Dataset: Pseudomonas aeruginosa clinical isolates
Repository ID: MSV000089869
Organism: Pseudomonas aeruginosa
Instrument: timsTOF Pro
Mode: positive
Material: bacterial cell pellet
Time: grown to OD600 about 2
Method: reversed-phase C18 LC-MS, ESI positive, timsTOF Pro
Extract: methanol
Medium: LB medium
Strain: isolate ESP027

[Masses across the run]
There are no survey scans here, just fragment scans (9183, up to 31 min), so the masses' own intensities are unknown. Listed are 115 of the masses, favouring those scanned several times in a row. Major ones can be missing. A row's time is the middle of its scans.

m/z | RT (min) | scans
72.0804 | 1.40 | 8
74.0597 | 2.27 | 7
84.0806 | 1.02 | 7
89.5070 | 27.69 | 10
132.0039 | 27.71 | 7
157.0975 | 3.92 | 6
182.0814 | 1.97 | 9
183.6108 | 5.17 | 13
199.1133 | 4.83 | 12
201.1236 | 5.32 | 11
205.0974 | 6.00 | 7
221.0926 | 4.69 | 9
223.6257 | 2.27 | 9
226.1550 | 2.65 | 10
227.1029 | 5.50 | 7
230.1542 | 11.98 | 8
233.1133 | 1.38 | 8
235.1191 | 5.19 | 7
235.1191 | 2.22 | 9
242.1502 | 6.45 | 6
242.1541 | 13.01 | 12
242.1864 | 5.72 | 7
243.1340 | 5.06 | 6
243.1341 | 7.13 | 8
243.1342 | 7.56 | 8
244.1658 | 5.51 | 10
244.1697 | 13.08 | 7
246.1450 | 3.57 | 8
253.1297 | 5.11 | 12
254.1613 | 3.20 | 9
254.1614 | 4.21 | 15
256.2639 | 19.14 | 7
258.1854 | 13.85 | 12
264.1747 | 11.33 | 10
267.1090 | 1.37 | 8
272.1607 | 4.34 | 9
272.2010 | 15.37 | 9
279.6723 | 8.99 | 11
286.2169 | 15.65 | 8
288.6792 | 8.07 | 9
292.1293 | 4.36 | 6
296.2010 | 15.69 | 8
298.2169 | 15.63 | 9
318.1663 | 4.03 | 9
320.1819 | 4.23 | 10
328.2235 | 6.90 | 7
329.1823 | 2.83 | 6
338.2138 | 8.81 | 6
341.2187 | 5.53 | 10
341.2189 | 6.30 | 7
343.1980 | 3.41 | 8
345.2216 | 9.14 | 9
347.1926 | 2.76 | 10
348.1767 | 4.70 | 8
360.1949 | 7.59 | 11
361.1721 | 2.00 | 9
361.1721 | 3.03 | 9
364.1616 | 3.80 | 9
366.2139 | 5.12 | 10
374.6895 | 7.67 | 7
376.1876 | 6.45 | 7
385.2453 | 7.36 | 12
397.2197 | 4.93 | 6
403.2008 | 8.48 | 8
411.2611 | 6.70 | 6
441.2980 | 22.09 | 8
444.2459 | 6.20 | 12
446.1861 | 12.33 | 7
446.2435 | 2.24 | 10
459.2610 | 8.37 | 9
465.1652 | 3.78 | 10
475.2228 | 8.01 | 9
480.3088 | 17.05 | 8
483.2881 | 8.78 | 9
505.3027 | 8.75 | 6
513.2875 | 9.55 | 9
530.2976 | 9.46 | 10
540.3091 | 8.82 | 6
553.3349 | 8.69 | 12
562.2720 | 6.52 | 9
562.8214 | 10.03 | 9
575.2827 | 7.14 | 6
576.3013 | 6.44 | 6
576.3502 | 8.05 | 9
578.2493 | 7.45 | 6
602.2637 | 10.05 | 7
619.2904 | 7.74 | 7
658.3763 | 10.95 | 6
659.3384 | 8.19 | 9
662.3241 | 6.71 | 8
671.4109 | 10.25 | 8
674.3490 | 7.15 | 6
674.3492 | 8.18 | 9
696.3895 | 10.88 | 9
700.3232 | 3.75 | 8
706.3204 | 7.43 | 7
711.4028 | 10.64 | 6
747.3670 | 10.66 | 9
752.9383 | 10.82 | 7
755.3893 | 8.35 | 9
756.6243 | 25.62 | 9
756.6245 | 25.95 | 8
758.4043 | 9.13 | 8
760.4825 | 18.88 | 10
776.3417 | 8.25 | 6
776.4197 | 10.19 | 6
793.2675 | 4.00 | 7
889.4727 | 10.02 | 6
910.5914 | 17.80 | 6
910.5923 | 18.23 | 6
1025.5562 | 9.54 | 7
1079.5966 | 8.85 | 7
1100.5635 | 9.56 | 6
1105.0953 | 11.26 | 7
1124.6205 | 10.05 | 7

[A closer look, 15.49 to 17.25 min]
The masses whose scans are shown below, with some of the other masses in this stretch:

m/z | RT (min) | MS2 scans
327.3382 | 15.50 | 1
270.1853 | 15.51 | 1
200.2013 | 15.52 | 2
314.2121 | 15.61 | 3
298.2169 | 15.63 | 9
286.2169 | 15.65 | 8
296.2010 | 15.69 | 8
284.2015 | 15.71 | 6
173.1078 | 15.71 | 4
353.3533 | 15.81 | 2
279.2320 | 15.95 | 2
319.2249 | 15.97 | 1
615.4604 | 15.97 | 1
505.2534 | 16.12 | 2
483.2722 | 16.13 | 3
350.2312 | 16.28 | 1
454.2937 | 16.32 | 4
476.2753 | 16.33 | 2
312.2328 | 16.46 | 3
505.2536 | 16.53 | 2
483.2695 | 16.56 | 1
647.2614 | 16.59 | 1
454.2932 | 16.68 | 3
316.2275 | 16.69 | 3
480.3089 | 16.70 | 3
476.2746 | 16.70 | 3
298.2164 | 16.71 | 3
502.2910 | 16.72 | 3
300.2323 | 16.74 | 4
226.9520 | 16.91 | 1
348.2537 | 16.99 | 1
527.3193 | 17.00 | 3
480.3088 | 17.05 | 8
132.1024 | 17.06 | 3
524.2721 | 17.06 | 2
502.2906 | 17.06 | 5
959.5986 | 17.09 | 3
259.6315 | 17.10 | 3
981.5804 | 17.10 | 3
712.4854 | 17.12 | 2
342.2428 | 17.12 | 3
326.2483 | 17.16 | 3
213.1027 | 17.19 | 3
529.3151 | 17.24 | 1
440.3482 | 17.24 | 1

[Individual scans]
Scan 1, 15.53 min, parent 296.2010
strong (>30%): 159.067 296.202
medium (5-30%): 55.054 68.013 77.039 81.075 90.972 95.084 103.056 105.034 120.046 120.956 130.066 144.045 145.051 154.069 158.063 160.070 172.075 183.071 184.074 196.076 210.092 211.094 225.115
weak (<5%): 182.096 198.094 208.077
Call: Best ion formula, uncertain: C20H26NO+. Likely class: Quinolines and derivatives.
Annotated peaks: m/z 55.054 C4H7+; m/z 68.013 C3H2NO+; m/z 77.039 C6H5+; m/z 105.034 C7H5O+ loss of C13H21N; m/z 130.066 C9H8N+ loss of C11H18O; m/z 144.045 C9H6NO+ loss of C11H20; m/z 159.067 C10H9NO+•; m/z 172.075 C11H10NO+ loss of C9H16; m/z 182.096 C13H12N+ loss of C7H14O; m/z 196.076 C13H10NO+ loss of C7H16; m/z 210.092 C14H12NO+ loss of C6H14; m/z 296.202 precursor

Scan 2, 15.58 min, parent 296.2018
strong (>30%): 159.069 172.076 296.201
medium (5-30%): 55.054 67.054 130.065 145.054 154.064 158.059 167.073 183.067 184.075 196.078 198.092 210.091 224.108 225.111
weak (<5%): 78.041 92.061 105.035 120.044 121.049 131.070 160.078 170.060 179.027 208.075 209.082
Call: Low-mass fragments fit 130.065 C9H8N+, 55.054 C4H7+.

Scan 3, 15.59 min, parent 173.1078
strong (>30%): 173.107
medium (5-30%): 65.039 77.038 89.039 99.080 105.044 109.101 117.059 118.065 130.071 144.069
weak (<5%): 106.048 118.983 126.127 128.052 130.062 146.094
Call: Best ion formula, uncertain: C11H13N2+.

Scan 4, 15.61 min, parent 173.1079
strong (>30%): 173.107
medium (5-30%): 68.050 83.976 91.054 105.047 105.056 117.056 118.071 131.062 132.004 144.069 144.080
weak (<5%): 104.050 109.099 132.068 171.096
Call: Best ion formula, uncertain: C11H13N2+.

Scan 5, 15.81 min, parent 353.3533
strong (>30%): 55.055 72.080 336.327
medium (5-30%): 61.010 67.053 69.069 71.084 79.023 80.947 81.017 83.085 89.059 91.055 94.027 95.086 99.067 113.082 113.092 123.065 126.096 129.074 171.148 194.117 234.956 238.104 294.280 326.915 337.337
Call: Composition C22H45N2O+; not identified further.

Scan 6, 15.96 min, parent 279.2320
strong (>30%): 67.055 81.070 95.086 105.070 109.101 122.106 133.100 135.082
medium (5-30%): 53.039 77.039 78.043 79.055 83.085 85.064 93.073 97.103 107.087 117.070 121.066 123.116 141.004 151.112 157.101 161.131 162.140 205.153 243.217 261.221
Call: Composition C18H31O2+; not identified further.
Annotated peaks: m/z 53.039 C4H5+; m/z 67.055 C5H7+; m/z 77.039 C6H5+; m/z 79.055 C6H7+; m/z 81.070 C6H9+ loss of C12H22O2; m/z 83.085 C6H11+ loss of C12H20O2; m/z 85.064 C5H9O+ loss of C13H22O; m/z 95.086 C7H11+ loss of C11H20O2; m/z 105.070 C8H9+ loss of C10H22O2; m/z 107.087 C8H11+ loss of C10H20O2; m/z 109.101 C8H13+ loss of C10H18O2; m/z 117.070 C9H9+; m/z 121.066 C8H9O+ loss of C10H22O; m/z 151.112 C10H15O+ loss of C8H16O; m/z 162.140 C12H18+•; m/z 261.221 C18H29O+ loss of H2O

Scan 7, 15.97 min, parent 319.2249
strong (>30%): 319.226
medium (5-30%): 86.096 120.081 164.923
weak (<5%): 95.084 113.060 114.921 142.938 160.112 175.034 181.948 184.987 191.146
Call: Low-mass fragments fit 113.060 C6H9O2+, 86.096 C5H12N+.

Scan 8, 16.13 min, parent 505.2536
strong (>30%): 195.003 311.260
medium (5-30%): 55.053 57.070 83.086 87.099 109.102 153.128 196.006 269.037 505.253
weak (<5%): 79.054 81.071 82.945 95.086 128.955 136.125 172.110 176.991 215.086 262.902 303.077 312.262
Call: Likely formula C22H43O9P ([M+Na]+, ion C22H43NaO9P+). Likely class: Glycerophospholipids.
Annotated peaks: m/z 55.053 C4H7+; m/z 57.070 C4H9+; m/z 79.054 C6H7+; m/z 81.071 C6H9+; m/z 83.086 C6H11+; m/z 95.086 C7H11+; m/z 153.128 C10H17O+; m/z 195.003 C3H9NaO6P+; m/z 215.086 C17H11+; m/z 505.253 precursor

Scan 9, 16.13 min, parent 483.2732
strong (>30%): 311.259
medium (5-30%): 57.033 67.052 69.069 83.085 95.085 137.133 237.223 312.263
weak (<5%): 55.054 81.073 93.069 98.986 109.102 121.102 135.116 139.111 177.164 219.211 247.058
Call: Appears at about the same time as scan 8, and together they fit one molecule, C22H43O9P, as [M+Na]+ there and [M+H]+ here. That would make the ion C22H44O9P+.
Annotated peaks: m/z 57.033 C3H5O+; m/z 69.069 C5H9+; m/z 83.085 C6H11+; m/z 95.085 C7H11+; m/z 137.133 C10H17+; m/z 219.211 C16H27+; m/z 311.259 C19H35O3+ loss of C3H9O6P

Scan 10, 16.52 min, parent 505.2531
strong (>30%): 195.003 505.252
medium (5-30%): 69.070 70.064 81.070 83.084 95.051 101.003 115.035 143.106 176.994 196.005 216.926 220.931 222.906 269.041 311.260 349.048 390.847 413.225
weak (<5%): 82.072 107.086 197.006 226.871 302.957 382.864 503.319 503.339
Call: Probably LPG 16:1, C22H43O9P, as [M+Na]+.
Annotated peaks: m/z 69.070 C5H9+; m/z 81.070 C6H9+; m/z 107.086 C8H11+; m/z 195.003 C3H9NaO6P+; m/z 269.041 C6H15NaO8P+; m/z 505.252 precursor

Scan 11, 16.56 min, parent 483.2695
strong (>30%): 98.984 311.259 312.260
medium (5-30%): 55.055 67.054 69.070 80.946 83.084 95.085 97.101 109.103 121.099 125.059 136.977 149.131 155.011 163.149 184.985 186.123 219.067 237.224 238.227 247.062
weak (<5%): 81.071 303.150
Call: Likely formula C22H43O9P ([M+H]+, ion C22H44O9P+).
Annotated peaks: m/z 55.055 C4H7+; m/z 67.054 C5H7+; m/z 69.070 C5H9+; m/z 95.085 C7H11+; m/z 97.101 C7H13+; m/z 98.984 H4O4P+; m/z 155.011 C3H8O5P+; m/z 163.149 C12H19+; m/z 184.985 C3H6O7P+; m/z 311.259 C19H35O3+ loss of C3H9O6P

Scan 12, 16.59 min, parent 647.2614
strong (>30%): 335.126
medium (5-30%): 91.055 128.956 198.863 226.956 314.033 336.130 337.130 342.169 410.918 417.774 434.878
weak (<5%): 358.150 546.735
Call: Best ion formula, uncertain: C38H40NaO8+. A better scan would help confirm this.
Annotated peaks: m/z 91.055 C7H7+; m/z 335.126 C19H20NaO4+

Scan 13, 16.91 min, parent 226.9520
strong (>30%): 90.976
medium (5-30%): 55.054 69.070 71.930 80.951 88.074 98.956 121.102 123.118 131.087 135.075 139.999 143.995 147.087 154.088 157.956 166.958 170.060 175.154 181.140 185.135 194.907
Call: No confident match or formula.

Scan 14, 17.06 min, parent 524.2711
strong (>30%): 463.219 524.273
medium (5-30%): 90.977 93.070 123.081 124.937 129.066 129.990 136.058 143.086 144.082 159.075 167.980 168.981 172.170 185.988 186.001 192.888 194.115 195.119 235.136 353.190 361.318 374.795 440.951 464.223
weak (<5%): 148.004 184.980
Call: Low-mass fragments fit 172.170 C10H22NO+, 143.086 C11H11+, 129.066 C5H9N2O2+, 123.081 C8H11O+, 93.070 C7H9+.

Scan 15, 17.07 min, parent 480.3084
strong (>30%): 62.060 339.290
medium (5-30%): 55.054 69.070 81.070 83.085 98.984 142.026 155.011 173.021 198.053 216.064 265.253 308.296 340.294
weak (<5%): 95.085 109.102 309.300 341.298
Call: Level 3: LPE 18:1 | C23H46NO7P | [M+H]+.
Annotated peaks: m/z 55.054 C4H7+; m/z 62.060 C2H8NO+; m/z 69.070 C5H9+; m/z 81.070 C6H9+; m/z 83.085 C6H11+; m/z 95.085 C7H11+; m/z 98.984 H4O4P+; m/z 142.026 C2H9NO4P+; m/z 155.011 C3H8O5P+; m/z 173.021 C3H10O6P+; m/z 198.053 C5H13NO5P+; m/z 216.064 C5H15NO6P+; m/z 265.253 C18H33O+; m/z 308.296 C20H38NO+ loss of C3H9O6P; m/z 339.290 C21H39O3+ loss of C2H8NO4P

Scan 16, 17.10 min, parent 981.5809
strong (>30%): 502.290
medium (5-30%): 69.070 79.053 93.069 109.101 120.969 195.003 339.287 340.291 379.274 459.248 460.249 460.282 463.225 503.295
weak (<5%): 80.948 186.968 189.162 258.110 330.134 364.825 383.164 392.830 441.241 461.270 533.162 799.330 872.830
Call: Low-mass fragments fit 109.101 C8H13+, 69.070 C5H9+.

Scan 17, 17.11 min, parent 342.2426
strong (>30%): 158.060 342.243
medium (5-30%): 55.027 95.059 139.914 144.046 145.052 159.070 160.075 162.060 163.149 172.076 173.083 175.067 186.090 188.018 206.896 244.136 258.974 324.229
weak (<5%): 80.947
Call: Composition C22H32NO2+; not identified further.

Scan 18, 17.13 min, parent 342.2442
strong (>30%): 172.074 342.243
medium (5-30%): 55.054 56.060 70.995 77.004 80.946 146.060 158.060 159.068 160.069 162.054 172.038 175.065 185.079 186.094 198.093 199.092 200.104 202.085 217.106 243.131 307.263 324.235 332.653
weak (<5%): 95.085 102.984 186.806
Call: Composition C22H32NO2+; not identified further. A better scan would help confirm this.

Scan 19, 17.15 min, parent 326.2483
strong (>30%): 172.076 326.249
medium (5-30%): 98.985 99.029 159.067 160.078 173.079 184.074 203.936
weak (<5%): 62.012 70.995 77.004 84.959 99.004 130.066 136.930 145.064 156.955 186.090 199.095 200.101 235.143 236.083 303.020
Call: Likely formula C22H31NO ([M+H]+, ion C22H32NO+). A better scan would help confirm this.
Annotated peaks: m/z 159.067 C10H9NO+•; m/z 172.076 C11H10NO+ loss of C11H22; m/z 326.249 precursor
Ranked candidates for C22H31NO [M+H]+: 2-[(Z)-dodec-7-enyl]-1-methylquinolin-4-one, CCCCC=CCCCCCCc1cc(=O)c2ccccc2n1C, p=0.06; 2-[(Z)-dodec-5-enyl]-1-methylquinolin-4-one, CCCCCCC=CCCCCc1cc(=O)c2ccccc2n1C, p=0.04; not listed, p=0.90

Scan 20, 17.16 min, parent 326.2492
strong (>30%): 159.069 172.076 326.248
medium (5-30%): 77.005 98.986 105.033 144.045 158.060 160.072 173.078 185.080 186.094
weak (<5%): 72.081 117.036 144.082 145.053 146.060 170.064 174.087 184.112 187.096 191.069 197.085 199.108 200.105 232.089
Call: Likely formula C22H31NO ([M+H]+, ion C22H32NO+). A better scan would help confirm this.
Annotated peaks: m/z 105.033 C7H5O+; m/z 144.045 C9H6NO+ loss of C13H26; m/z 158.060 C10H8NO+ loss of C12H24; m/z 172.076 C11H10NO+ loss of C11H22; m/z 184.112 C13H14N+ loss of C9H18O; m/z 326.248 precursor
Ranked candidates for C22H31NO [M+H]+: 2-[(Z)-dodec-7-enyl]-1-methylquinolin-4-one, CCCCC=CCCCCCCc1cc(=O)c2ccccc2n1C, p=0.06; 2-[(Z)-dodec-5-enyl]-1-methylquinolin-4-one, CCCCCCC=CCCCCc1cc(=O)c2ccccc2n1C, p=0.04; not listed, p=0.90

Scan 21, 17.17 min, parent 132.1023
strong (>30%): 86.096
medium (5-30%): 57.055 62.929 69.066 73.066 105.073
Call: Likely Isoleucine, CCC(C)C(N)C(=O)O or a close isomer (C6H13NO2, [M+H]+). A better scan would help confirm this.
Annotated peaks: m/z 86.096 C5H12N+ loss of CH2O2

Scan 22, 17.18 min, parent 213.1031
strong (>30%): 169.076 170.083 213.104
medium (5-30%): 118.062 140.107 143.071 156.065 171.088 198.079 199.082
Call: [M+H]+ of C13H12N2O; a weak lead is Harmine, COc1ccc2c(c1)[nH]c1c(C)nccc12 or something close to it. A better scan would help confirm this.
Annotated peaks: m/z 169.076 C11H9N2+ loss of C2H4O; m/z 170.083 C11H10N2+•; m/z 198.079 C12H10N2O+•; m/z 213.104 precursor
Ranked candidates for C13H12N2O [M+H]+: Harmine, COc1ccc2c(c1)[nH]c1c(C)nccc12, p=0.35; 6-Methoxyharman, COc1ccc2[nH]c3c(C)nccc3c2c1, p=0.15; 7-methoxy-1-methyl-2H-pyrido[3,4-b]indole, COc1ccc2c3cc[nH]c(C)c-3nc2c1, p=0.11; 7-methoxy-1-methyl-5H-pyrido[4,3-b]indole, COc1ccc2c(c1)[nH]c1ccnc(C)c12, p=0.03; not listed, p=0.36

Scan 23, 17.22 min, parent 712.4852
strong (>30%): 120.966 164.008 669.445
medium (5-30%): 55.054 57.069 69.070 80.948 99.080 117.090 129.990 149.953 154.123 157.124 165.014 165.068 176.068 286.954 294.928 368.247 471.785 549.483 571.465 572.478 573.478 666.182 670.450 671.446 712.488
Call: Neutral losses: C2H8NO4P to 571.465. Low-mass fragments fit 154.123 C9H16NO+, 69.070 C5H9+, 55.054 C4H7+.

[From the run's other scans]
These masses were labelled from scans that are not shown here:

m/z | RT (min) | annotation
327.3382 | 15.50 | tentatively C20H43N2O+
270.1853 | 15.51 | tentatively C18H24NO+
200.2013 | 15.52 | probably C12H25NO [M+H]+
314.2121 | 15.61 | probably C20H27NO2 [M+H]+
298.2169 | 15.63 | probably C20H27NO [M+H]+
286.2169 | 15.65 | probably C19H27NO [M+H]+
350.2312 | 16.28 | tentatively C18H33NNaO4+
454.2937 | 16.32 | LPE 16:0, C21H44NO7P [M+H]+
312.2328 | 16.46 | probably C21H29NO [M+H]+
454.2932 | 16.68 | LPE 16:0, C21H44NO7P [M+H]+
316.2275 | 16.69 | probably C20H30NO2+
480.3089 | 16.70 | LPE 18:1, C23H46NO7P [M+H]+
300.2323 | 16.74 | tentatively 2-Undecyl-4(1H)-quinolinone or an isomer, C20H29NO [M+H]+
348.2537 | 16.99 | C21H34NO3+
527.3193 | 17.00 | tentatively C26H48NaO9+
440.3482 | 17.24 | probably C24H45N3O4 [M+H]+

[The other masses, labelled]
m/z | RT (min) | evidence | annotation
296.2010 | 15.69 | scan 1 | tentatively C20H26NO+
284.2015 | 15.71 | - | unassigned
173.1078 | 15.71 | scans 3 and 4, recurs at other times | tentatively C11H13N2+ (perhaps background, or a peak's tail)
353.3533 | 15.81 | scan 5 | probably C22H45N2O+
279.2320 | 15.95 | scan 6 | C18H31O2+
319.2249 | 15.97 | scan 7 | unassigned
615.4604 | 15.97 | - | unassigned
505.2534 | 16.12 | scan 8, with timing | probably [M+Na]+ of the molecule that gives 483.2722 (C22H43O9P)
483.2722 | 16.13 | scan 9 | probably C22H43O9P [M+H]+
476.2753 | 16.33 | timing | probably [M+Na]+ of the molecule that gives 454.2937 (LPE 16:0)
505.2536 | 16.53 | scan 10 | likely LPG 16:1, C22H43O9P [M+Na]+
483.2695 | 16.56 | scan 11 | probably C22H43O9P [M+H]+
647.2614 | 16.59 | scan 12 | tentatively C38H40NaO8+
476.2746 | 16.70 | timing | probably [M+Na]+ of the molecule that gives 454.2932 (LPE 16:0)
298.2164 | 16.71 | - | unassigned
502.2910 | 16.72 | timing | probably [M+Na]+ of the molecule that gives 480.3089 (LPE 18:1)
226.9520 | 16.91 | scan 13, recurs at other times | unassigned (perhaps background, or a peak's tail)
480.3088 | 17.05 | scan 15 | LPE 18:1, C23H46NO7P [M+H]+
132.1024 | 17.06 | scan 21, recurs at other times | likely Isoleucine or an isomer, C6H13NO2 [M+H]+ (perhaps background, or a peak's tail)
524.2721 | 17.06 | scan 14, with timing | probably [M+2Na-H]+ of the molecule that gives 480.3088 (LPE 18:1)
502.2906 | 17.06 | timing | probably [M+Na]+ of the molecule that gives 480.3088 (LPE 18:1)
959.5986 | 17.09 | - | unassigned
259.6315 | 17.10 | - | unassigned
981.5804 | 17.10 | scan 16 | unassigned
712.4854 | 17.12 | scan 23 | unassigned
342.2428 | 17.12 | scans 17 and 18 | probably C22H32NO2+
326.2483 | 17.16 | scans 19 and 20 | probably C22H31NO [M+H]+
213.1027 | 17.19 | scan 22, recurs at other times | tentatively Harmine or an isomer, C13H12N2O [M+H]+ (perhaps background, or a peak's tail)
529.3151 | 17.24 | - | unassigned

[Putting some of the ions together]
- At 16.13 min, 2 masses probably come from one molecule, C22H43O9P: 483.2722 [M+H]+ and 505.2534 [M+Na]+.
- At 16.32 min, 2 masses probably come from one molecule, LPE 16:0 (C21H44NO7P): 454.2937 [M+H]+ and 476.2753 [M+Na]+.
- At 16.68 min, 2 masses probably come from one molecule, LPE 16:0 (C21H44NO7P): 454.2932 [M+H]+ and 476.2746 [M+Na]+.
- At 16.70 min, 2 masses probably come from one molecule, LPE 18:1 (C23H46NO7P): 480.3089 [M+H]+ and 502.2910 [M+Na]+.
- At 17.05 min, 3 masses probably come from one molecule, LPE 18:1 (C23H46NO7P): 480.3088 [M+H]+, 502.2906 [M+Na]+ and 524.2721 [M+2Na-H]+.